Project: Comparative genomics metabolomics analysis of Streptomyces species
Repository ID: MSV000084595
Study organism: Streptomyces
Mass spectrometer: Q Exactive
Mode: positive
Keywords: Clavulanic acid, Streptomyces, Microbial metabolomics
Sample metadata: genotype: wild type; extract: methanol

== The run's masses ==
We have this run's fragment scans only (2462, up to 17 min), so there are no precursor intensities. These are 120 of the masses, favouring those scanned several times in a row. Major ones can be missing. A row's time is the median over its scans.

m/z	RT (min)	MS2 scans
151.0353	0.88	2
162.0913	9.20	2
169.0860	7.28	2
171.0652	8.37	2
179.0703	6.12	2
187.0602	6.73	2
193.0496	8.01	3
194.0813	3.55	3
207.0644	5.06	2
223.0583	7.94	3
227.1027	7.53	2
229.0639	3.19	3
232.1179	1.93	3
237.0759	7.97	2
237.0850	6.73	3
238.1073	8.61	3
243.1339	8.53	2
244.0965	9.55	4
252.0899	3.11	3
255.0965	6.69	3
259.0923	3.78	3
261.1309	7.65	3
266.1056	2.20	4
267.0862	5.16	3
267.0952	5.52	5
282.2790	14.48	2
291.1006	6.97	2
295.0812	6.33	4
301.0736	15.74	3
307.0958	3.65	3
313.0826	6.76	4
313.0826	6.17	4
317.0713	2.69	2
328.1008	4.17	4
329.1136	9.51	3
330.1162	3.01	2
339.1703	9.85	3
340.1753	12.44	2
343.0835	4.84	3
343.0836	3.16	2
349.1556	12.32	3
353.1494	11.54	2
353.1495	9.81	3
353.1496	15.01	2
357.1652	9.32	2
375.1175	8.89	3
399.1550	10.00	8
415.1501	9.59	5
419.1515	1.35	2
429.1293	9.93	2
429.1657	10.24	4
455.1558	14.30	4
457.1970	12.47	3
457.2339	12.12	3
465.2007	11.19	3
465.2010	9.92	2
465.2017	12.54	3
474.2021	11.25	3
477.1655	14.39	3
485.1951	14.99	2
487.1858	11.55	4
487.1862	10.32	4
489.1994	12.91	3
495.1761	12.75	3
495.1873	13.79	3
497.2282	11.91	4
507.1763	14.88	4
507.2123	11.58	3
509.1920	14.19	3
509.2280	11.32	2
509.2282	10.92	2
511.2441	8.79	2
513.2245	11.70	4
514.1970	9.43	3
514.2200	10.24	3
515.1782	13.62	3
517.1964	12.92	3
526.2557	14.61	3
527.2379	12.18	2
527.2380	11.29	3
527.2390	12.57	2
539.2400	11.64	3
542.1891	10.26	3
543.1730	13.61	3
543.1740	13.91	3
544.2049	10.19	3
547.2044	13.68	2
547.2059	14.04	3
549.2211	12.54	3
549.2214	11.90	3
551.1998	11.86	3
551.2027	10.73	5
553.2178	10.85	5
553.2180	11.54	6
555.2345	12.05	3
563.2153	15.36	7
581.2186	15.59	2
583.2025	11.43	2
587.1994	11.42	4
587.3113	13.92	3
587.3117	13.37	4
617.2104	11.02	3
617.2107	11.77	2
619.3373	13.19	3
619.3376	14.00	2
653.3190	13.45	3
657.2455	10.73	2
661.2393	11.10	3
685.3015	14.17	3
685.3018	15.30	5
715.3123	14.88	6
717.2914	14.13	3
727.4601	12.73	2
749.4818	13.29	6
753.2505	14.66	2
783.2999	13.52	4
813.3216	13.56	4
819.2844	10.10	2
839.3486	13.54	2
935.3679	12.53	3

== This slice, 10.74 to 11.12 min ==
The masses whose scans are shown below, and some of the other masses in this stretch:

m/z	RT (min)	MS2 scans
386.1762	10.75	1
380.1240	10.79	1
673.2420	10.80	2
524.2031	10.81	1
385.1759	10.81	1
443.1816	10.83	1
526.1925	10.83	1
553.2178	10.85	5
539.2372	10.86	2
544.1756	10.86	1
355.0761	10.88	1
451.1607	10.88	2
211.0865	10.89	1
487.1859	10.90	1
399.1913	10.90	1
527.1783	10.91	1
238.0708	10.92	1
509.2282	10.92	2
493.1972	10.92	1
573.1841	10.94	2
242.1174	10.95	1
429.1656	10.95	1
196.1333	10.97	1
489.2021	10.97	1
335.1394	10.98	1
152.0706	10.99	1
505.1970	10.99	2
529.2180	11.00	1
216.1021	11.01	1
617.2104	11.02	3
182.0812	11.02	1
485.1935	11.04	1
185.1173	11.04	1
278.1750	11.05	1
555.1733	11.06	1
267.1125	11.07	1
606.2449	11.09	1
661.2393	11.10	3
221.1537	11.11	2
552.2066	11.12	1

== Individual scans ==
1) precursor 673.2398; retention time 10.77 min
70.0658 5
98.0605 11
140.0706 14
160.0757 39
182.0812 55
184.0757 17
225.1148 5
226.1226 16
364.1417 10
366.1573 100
Small ions: 160.0757 C10H10NO+, 140.0706 C7H10NO2+, 98.0605 C5H8NO+. Ranked ion formulas (unconfirmed): C36H37N2O11+ 0.11.

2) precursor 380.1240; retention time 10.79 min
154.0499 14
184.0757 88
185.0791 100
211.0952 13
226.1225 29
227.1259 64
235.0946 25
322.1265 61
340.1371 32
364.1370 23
Small ions: 154.0499 C7H8NO3+.

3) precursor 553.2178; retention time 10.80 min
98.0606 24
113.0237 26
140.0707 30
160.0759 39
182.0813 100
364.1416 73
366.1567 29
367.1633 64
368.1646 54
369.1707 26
Small ions: 140.0707 C7H10NO2+, 113.0237 C5H5O3+, 98.0606 C5H8NO+.

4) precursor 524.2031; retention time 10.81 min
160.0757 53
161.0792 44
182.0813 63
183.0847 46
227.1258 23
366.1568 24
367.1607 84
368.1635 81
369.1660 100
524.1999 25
Small ions: 160.0757 C10H10NO+.

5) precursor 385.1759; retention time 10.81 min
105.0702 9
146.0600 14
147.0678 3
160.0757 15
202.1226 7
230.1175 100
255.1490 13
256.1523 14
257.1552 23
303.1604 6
C21H25N2O5+; most likely C21H24N2O5 as [M+H]+. No structure assigned.
Fragment ions:
  303.1604: C18H23O4+ (loss of C3H2N2O)
  255.1490: C16H19N2O+ (loss of C5H6O4)
  230.1175: C14H16NO2+ (loss of C7H9NO3)
  202.1226: C13H16NO+ (loss of C8H9NO4)
  160.0757: C10H10NO+
  146.0600: C9H8NO+
  105.0702: C8H9+

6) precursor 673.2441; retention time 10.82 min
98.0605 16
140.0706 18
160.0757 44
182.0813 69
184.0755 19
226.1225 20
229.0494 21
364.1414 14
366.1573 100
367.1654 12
Small ions: 160.0757 C10H10NO+, 140.0706 C7H10NO2+, 98.0605 C5H8NO+.

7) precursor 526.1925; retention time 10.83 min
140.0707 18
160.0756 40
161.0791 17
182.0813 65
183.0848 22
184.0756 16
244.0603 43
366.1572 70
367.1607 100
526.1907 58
Small ions: 160.0756 C10H10NO+, 140.0707 C7H10NO2+.

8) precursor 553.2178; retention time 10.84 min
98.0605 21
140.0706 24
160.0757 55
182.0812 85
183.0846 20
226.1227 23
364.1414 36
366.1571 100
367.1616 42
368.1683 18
Small ions: 160.0757 C10H10NO+, 140.0706 C7H10NO2+, 98.0605 C5H8NO+.

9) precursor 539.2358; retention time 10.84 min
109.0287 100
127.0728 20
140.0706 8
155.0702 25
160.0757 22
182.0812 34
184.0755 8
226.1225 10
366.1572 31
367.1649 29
Small ions: 160.0757 C10H10NO+, 155.0702 C8H11O3+, 140.0706 C7H10NO2+, 109.0287 C6H5O2+.

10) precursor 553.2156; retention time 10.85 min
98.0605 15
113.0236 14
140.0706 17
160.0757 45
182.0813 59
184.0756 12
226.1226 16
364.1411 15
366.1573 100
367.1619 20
Small ions: 160.0757 C10H10NO+, 140.0706 C7H10NO2+, 113.0236 C5H5O3+, 98.0605 C5H8NO+.

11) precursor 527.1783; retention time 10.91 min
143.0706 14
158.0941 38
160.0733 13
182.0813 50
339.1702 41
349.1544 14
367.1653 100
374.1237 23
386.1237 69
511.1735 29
Ion formula probably C28H28N2NaO7+. Another ion of the same compound would help confirm this.
Fragment ions:
  386.1237: C20H20NO7+ (loss of C8H8NNa)
  374.1237: C19H20NO7+ (loss of C9H8NNa)
  367.1653: C21H23N2O4+ (loss of C7H5NaO3)
  339.1702: C20H23N2O3+ (loss of C8H5NaO4)
  182.0813: C9H12NO3+
  160.0733: C8H11NNaO+
  158.0941: C9H13NNa+
  143.0706: C7H11O3+

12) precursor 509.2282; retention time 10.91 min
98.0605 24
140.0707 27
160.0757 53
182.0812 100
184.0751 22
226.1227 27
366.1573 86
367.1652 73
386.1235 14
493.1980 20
Ranked ion formulas (unconfirmed): C28H33N2O7+ 0.78. Top candidate: [M+H]+ of C28H32N2O7. Assuming C28H33N2O7+: assigned ions: 493.1980 C27H29N2O7+, 386.1235 C20H20NO7+, 367.1652 C21H23N2O4+, 226.1227 C15H16NO+, 182.0812 C9H12NO3+, 160.0757 C10H10NO+, 140.0707 C7H10NO2+, 98.0605 C5H8NO+.

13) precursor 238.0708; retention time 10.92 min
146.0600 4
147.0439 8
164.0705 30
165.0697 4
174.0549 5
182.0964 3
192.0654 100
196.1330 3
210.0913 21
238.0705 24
Composition C11H12NO5+; not identified further. Likely class: Carboxylic acids and derivatives.
Candidates, with the chance of each:
  O=C(CN1C(=O)CCC1C(=O)O)c1ccco1 as [M+H]+, p=0.22
  2-[[2-(furan-2-yl)-2-oxoethyl]amino]pentanedioic acid, O=C(O)CCC(NCC(=O)c1ccco1)C(=O)O as [M+H-H2O]+, p=0.11
  none of these, p=0.67
Fragment ions:
  238.0705: C11H12NO5+ precursor
  192.0654: C10H10NO3+ (loss of CH2O2)
  174.0549: C10H8NO2+ (loss of CH2O2 + H2O)
  164.0705: C9H10NO2+ (loss of C2H2O3)
  147.0439: C9H7O2+ (loss of C2H5NO3)

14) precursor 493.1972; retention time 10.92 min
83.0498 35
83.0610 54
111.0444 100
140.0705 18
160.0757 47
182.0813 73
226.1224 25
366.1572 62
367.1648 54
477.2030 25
Small ions: 160.0757 C10H10NO+, 140.0705 C7H10NO2+, 111.0444 C6H7O2+, 83.0610 C4H7N2+, 83.0498 C5H7O+.

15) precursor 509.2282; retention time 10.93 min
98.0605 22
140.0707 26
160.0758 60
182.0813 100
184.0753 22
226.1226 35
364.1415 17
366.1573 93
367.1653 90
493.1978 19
Ranked ion formulas (unconfirmed): C28H33N2O7+ 0.80. Top candidate: [M+H]+ of C28H32N2O7. Assuming C28H33N2O7+: fragments: 493.1978 C27H29N2O7+, 367.1653 C21H23N2O4+, 226.1226 C15H16NO+, 184.0753 C12H10NO+, 182.0813 C9H12NO3+, 160.0758 C10H10NO+, 140.0707 C7H10NO2+, 98.0605 C5H8NO+.

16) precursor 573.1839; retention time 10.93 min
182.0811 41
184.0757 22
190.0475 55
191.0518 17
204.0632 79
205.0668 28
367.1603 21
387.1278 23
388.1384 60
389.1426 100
Unassigned.

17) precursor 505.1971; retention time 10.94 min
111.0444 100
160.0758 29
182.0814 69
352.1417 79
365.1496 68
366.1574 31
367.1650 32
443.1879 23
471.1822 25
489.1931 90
C28H29N2O7+; most likely C28H28N2O7 as [M+H]+. No structure assigned. A better scan would help confirm this.
Fragment ions:
  367.1650: C21H23N2O4+ (loss of C7H6O3)
  366.1574: C21H22N2O4+•
  365.1496: C21H21N2O4+ (loss of C7H8O3)
  352.1417: C20H20N2O4+•
  182.0814: C9H12NO3+
  160.0758: C10H10NO+
  111.0444: C6H7O2+

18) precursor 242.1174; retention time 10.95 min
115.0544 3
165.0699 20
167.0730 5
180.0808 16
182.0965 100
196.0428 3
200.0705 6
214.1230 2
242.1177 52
Composition C15H16NO2+; not identified further.
Fragment ions:
  242.1177: C15H16NO2+ precursor
  200.0705: C12H10NO2+ (loss of C3H6)
  182.0965: C13H12N+ (loss of C2H4O2)
  180.0808: C13H10N+ (loss of C2H6O2)
  165.0699: C13H9+ (loss of C2H7NO2)

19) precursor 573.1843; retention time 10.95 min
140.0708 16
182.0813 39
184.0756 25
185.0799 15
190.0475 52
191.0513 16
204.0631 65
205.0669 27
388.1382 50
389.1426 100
Small ions: 140.0708 C7H10NO2+.

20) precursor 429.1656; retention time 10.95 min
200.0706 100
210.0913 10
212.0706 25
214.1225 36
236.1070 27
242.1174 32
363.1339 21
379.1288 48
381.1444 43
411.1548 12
C22H25N2O7+; most likely C22H24N2O7 as [M+H]+. No structure assigned.
Fragment ions:
  411.1548: C22H23N2O6+ (loss of H2O)
  381.1444: C21H21N2O5+ (loss of CH4O2)
  379.1288: C21H19N2O5+
  363.1339: C21H19N2O4+
  242.1174: C15H16NO2+ (loss of C7H9NO5)
  236.1070: C16H14NO+ (loss of C6H11NO6)
  214.1225: C14H16NO+
  212.0706: C13H10NO2+
  210.0913: C14H12NO+
  200.0706: C12H10NO2+

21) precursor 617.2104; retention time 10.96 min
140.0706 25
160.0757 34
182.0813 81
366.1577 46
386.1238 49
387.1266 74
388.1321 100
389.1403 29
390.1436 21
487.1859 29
Small ions: 160.0757 C10H10NO+, 140.0706 C7H10NO2+.

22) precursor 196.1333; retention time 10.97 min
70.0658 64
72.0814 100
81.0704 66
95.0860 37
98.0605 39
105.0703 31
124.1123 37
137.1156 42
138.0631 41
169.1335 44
Composition C11H18NO2+; not identified further.
Fragment ions:
  124.1123: C8H14N+ (loss of C3H4O2)
  105.0703: C8H9+ (loss of C3H9NO2)
  98.0605: C5H8NO+ (loss of C6H10O)
  95.0860: C7H11+ (loss of C4H7NO2)
  81.0704: C6H9+ (loss of C5H9NO2)
  72.0814: C4H10N+ (loss of C7H8O2)
  70.0658: C4H8N+ (loss of C7H10O2)

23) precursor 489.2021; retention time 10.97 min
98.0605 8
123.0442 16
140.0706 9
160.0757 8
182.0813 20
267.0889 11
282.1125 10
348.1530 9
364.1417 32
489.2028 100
C28H29N2O6+; most likely C28H28N2O6 as [M+H]+. No structure assigned.
Fragment ions:
  489.2028: C28H29N2O6+ precursor
  364.1417: C21H20N2O4+•
  282.1125: C17H16NO3+
  267.0889: C16H13NO3+•
  182.0813: C9H12NO3+
  160.0757: C10H10NO+
  140.0706: C7H10NO2+
  123.0442: C7H7O2+
  98.0605: C5H8NO+

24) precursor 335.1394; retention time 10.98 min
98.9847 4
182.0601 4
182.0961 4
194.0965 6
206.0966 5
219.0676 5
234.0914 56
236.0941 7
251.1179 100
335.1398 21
C20H19N2O3+; most likely C20H18N2O3 as [M+H]+. No structure assigned.
Fragment ions:
  335.1398: C20H19N2O3+ precursor
  251.1179: C16H15N2O+ (loss of C4H4O2)
  234.0914: C16H12NO+ (loss of C4H7NO2)
  206.0966: C15H12N+ (loss of C5H7NO3)
  194.0965: C14H12N+ (loss of C6H7NO3)

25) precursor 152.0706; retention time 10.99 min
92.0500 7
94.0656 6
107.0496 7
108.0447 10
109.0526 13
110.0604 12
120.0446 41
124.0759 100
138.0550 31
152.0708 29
Composition C8H10NO2+; not identified further.
Fragment ions:
  152.0708: C8H10NO2+ precursor
  138.0550: C7H8NO2+ (loss of CH2)
  124.0759: C7H10NO+ (loss of CO)
  120.0446: C7H6NO+ (loss of CH4O)
  110.0604: C6H8NO+ (loss of C2H2O)
  109.0526: C6H7NO+•
  108.0447: C6H6NO+ (loss of C2H4O)
  107.0496: C7H7O+ (loss of CH3NO)
  94.0656: C6H8N+ (loss of C2H2O2)
  92.0500: C6H6N+ (loss of C2H4O2)

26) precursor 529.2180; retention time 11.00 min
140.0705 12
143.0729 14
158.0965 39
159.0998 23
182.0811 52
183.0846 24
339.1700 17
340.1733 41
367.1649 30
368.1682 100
Losses from the precursor: C6H10O5 to 367.1649. Small ions: 158.0965 C11H12N+, 140.0705 C7H10NO2+.

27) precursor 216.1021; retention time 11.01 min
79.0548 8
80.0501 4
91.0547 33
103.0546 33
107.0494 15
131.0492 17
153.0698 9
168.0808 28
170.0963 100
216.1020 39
[M+H]+, C13H13NO2, O=C(O)C(Cc1ccccc1)n1cccc1, 3-phenyl-2-pyrrolylpropanoic acid [level 2]. Class: Phenylpropanoids and polyketides > Phenylpropanoic acids.
Fragment ions:
  216.1020: C13H14NO2+ precursor
  170.0963: C12H12N+ (loss of CH2O2)
  168.0808: C12H10N+ (loss of CH4O2)
  153.0698: C12H9+ (loss of CH5NO2)
  131.0492: C9H7O+ (loss of C4H7NO)
  107.0494: C7H7O+ (loss of C6H7NO)
  103.0546: C8H7+ (loss of C5H7NO2)
  91.0547: C7H7+ benzyl/tropylium
  80.0501: C5H6N+ (loss of C8H8O2)
  79.0548: C6H7+ (piece *c1ccccc1)

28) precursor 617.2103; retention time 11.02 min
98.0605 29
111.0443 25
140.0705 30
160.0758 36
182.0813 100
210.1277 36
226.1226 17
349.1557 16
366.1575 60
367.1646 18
Small ions: 160.0758 C10H10NO+, 140.0705 C7H10NO2+, 111.0443 C6H7O2+, 98.0605 C5H8NO+. Ranked ion formulas (unconfirmed): C31H34N2NaO10+ 0.21.

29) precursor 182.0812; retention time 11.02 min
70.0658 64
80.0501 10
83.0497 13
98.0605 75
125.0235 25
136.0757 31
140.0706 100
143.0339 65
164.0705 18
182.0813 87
Composition C9H12NO3+; not identified further.
Fragment ions:
  182.0813: C9H12NO3+ precursor
  164.0705: C9H10NO2+ (loss of H2O)
  140.0706: C7H10NO2+ (loss of C2H2O)
  136.0757: C8H10NO+ (loss of CH2O2)
  125.0235: C6H5O3+ (loss of C3H7N)
  98.0605: C5H8NO+ (loss of C4H4O2)
  83.0497: C5H7O+ (loss of C4H5NO2)
  80.0501: C5H6N+ (loss of C4H6O3)
  70.0658: C4H8N+ (loss of C5H4O3)

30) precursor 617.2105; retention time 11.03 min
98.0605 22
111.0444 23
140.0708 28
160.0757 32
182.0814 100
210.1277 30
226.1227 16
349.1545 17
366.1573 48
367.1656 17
Small ions: 160.0757 C10H10NO+, 140.0708 C7H10NO2+, 111.0444 C6H7O2+, 98.0605 C5H8NO+.

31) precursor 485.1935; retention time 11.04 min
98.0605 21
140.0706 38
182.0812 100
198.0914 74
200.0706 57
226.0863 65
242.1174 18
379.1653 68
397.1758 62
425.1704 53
Small ions: 140.0706 C7H10NO2+, 98.0605 C5H8NO+.

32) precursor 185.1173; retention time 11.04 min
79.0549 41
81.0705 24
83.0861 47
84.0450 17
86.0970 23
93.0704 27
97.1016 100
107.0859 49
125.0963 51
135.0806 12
Losses from the precursor: C2H4O2 to 125.0963. Small ions: 125.0963 C8H13O+, 107.0859 C8H11+, 97.1016 C7H13+, 93.0704 C7H9+, 83.0861 C6H11+, 81.0705 C6H9+, 79.0549 C6H7+.

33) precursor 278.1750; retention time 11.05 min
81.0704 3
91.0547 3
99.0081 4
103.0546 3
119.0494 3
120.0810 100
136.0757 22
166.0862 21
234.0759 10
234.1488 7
C16H24NO3+; most likely C16H23NO3 as [M+H]+. No structure assigned. Likely class: Carboxylic acids and derivatives.
Candidates for C16H23NO3 [M+H]+, with the chance of each:
  Phe-C7:0, CCCCCCC(=O)NC(Cc1ccccc1)C(=O)O, p=0.13
  none of these, p=0.87
Fragment ions:
  234.1488: C14H20NO2+ (loss of C2H4O)
  166.0862: C9H12NO2+ (loss of C7H12O)
  136.0757: C8H10NO+ (loss of C8H14O2)
  120.0810: C8H10N+ (loss of C8H14O3)
  99.0081: C4H3O3+ (loss of C12H21N)

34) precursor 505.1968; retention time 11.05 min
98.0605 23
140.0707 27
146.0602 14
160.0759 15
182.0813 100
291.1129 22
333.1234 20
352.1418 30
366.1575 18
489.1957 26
C28H29N2O7+; most likely C28H28N2O7 as [M+H]+. No structure assigned. A better scan would help confirm this.
Fragment ions:
  366.1575: C21H22N2O4+•
  352.1418: C20H20N2O4+•
  333.1234: C20H17N2O3+ (loss of C8H12O4)
  291.1129: C18H15N2O2+
  182.0813: C9H12NO3+
  160.0759: C10H10NO+
  146.0602: C9H8NO+
  140.0707: C7H10NO2+
  98.0605: C5H8NO+

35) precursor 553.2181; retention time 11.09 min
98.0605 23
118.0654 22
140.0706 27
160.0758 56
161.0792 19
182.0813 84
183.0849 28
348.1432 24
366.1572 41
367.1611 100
Small ions: 160.0758 C10H10NO+, 140.0706 C7H10NO2+, 118.0654 C8H8N+, 98.0605 C5H8NO+.

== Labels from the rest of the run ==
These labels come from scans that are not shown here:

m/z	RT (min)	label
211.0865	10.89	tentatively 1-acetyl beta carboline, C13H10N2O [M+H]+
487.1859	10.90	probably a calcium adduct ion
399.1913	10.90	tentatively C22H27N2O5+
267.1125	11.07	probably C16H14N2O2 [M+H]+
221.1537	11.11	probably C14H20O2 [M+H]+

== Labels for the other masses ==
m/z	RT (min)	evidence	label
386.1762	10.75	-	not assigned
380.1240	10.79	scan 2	not assigned
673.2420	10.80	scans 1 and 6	not assigned
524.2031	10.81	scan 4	not assigned
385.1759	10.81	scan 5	probably C21H24N2O5 [M+H]+
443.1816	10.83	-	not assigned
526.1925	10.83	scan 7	not assigned
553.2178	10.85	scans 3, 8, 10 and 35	not assigned
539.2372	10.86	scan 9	not assigned
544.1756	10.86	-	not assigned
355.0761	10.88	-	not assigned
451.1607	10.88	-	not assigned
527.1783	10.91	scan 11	tentatively C28H28N2NaO7+
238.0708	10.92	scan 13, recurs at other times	C11H12NO5+ (perhaps background, or a peak's tail)
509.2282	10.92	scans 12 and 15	not assigned
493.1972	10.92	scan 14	not assigned
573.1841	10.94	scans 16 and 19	not assigned
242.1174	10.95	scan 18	C15H16NO2+
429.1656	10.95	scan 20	probably C22H24N2O7 [M+H]+
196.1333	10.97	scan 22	C11H18NO2+
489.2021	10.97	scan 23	probably C28H28N2O6 [M+H]+
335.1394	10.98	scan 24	probably C20H18N2O3 [M+H]+
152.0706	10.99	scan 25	C8H10NO2+
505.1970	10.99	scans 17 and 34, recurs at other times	probably C28H28N2O7 [M+H]+ (perhaps background, or a peak's tail)
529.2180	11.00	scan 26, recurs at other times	not assigned (perhaps background, or a peak's tail)
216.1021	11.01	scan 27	putatively 3-phenyl-2-pyrrolylpropanoic acid, C13H13NO2 [M+H]+
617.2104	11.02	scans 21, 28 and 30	not assigned
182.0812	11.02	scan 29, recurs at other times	C9H12NO3+ (perhaps background, or a peak's tail)
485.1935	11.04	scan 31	not assigned
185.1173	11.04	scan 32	not assigned
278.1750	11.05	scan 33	probably C16H23NO3 [M+H]+
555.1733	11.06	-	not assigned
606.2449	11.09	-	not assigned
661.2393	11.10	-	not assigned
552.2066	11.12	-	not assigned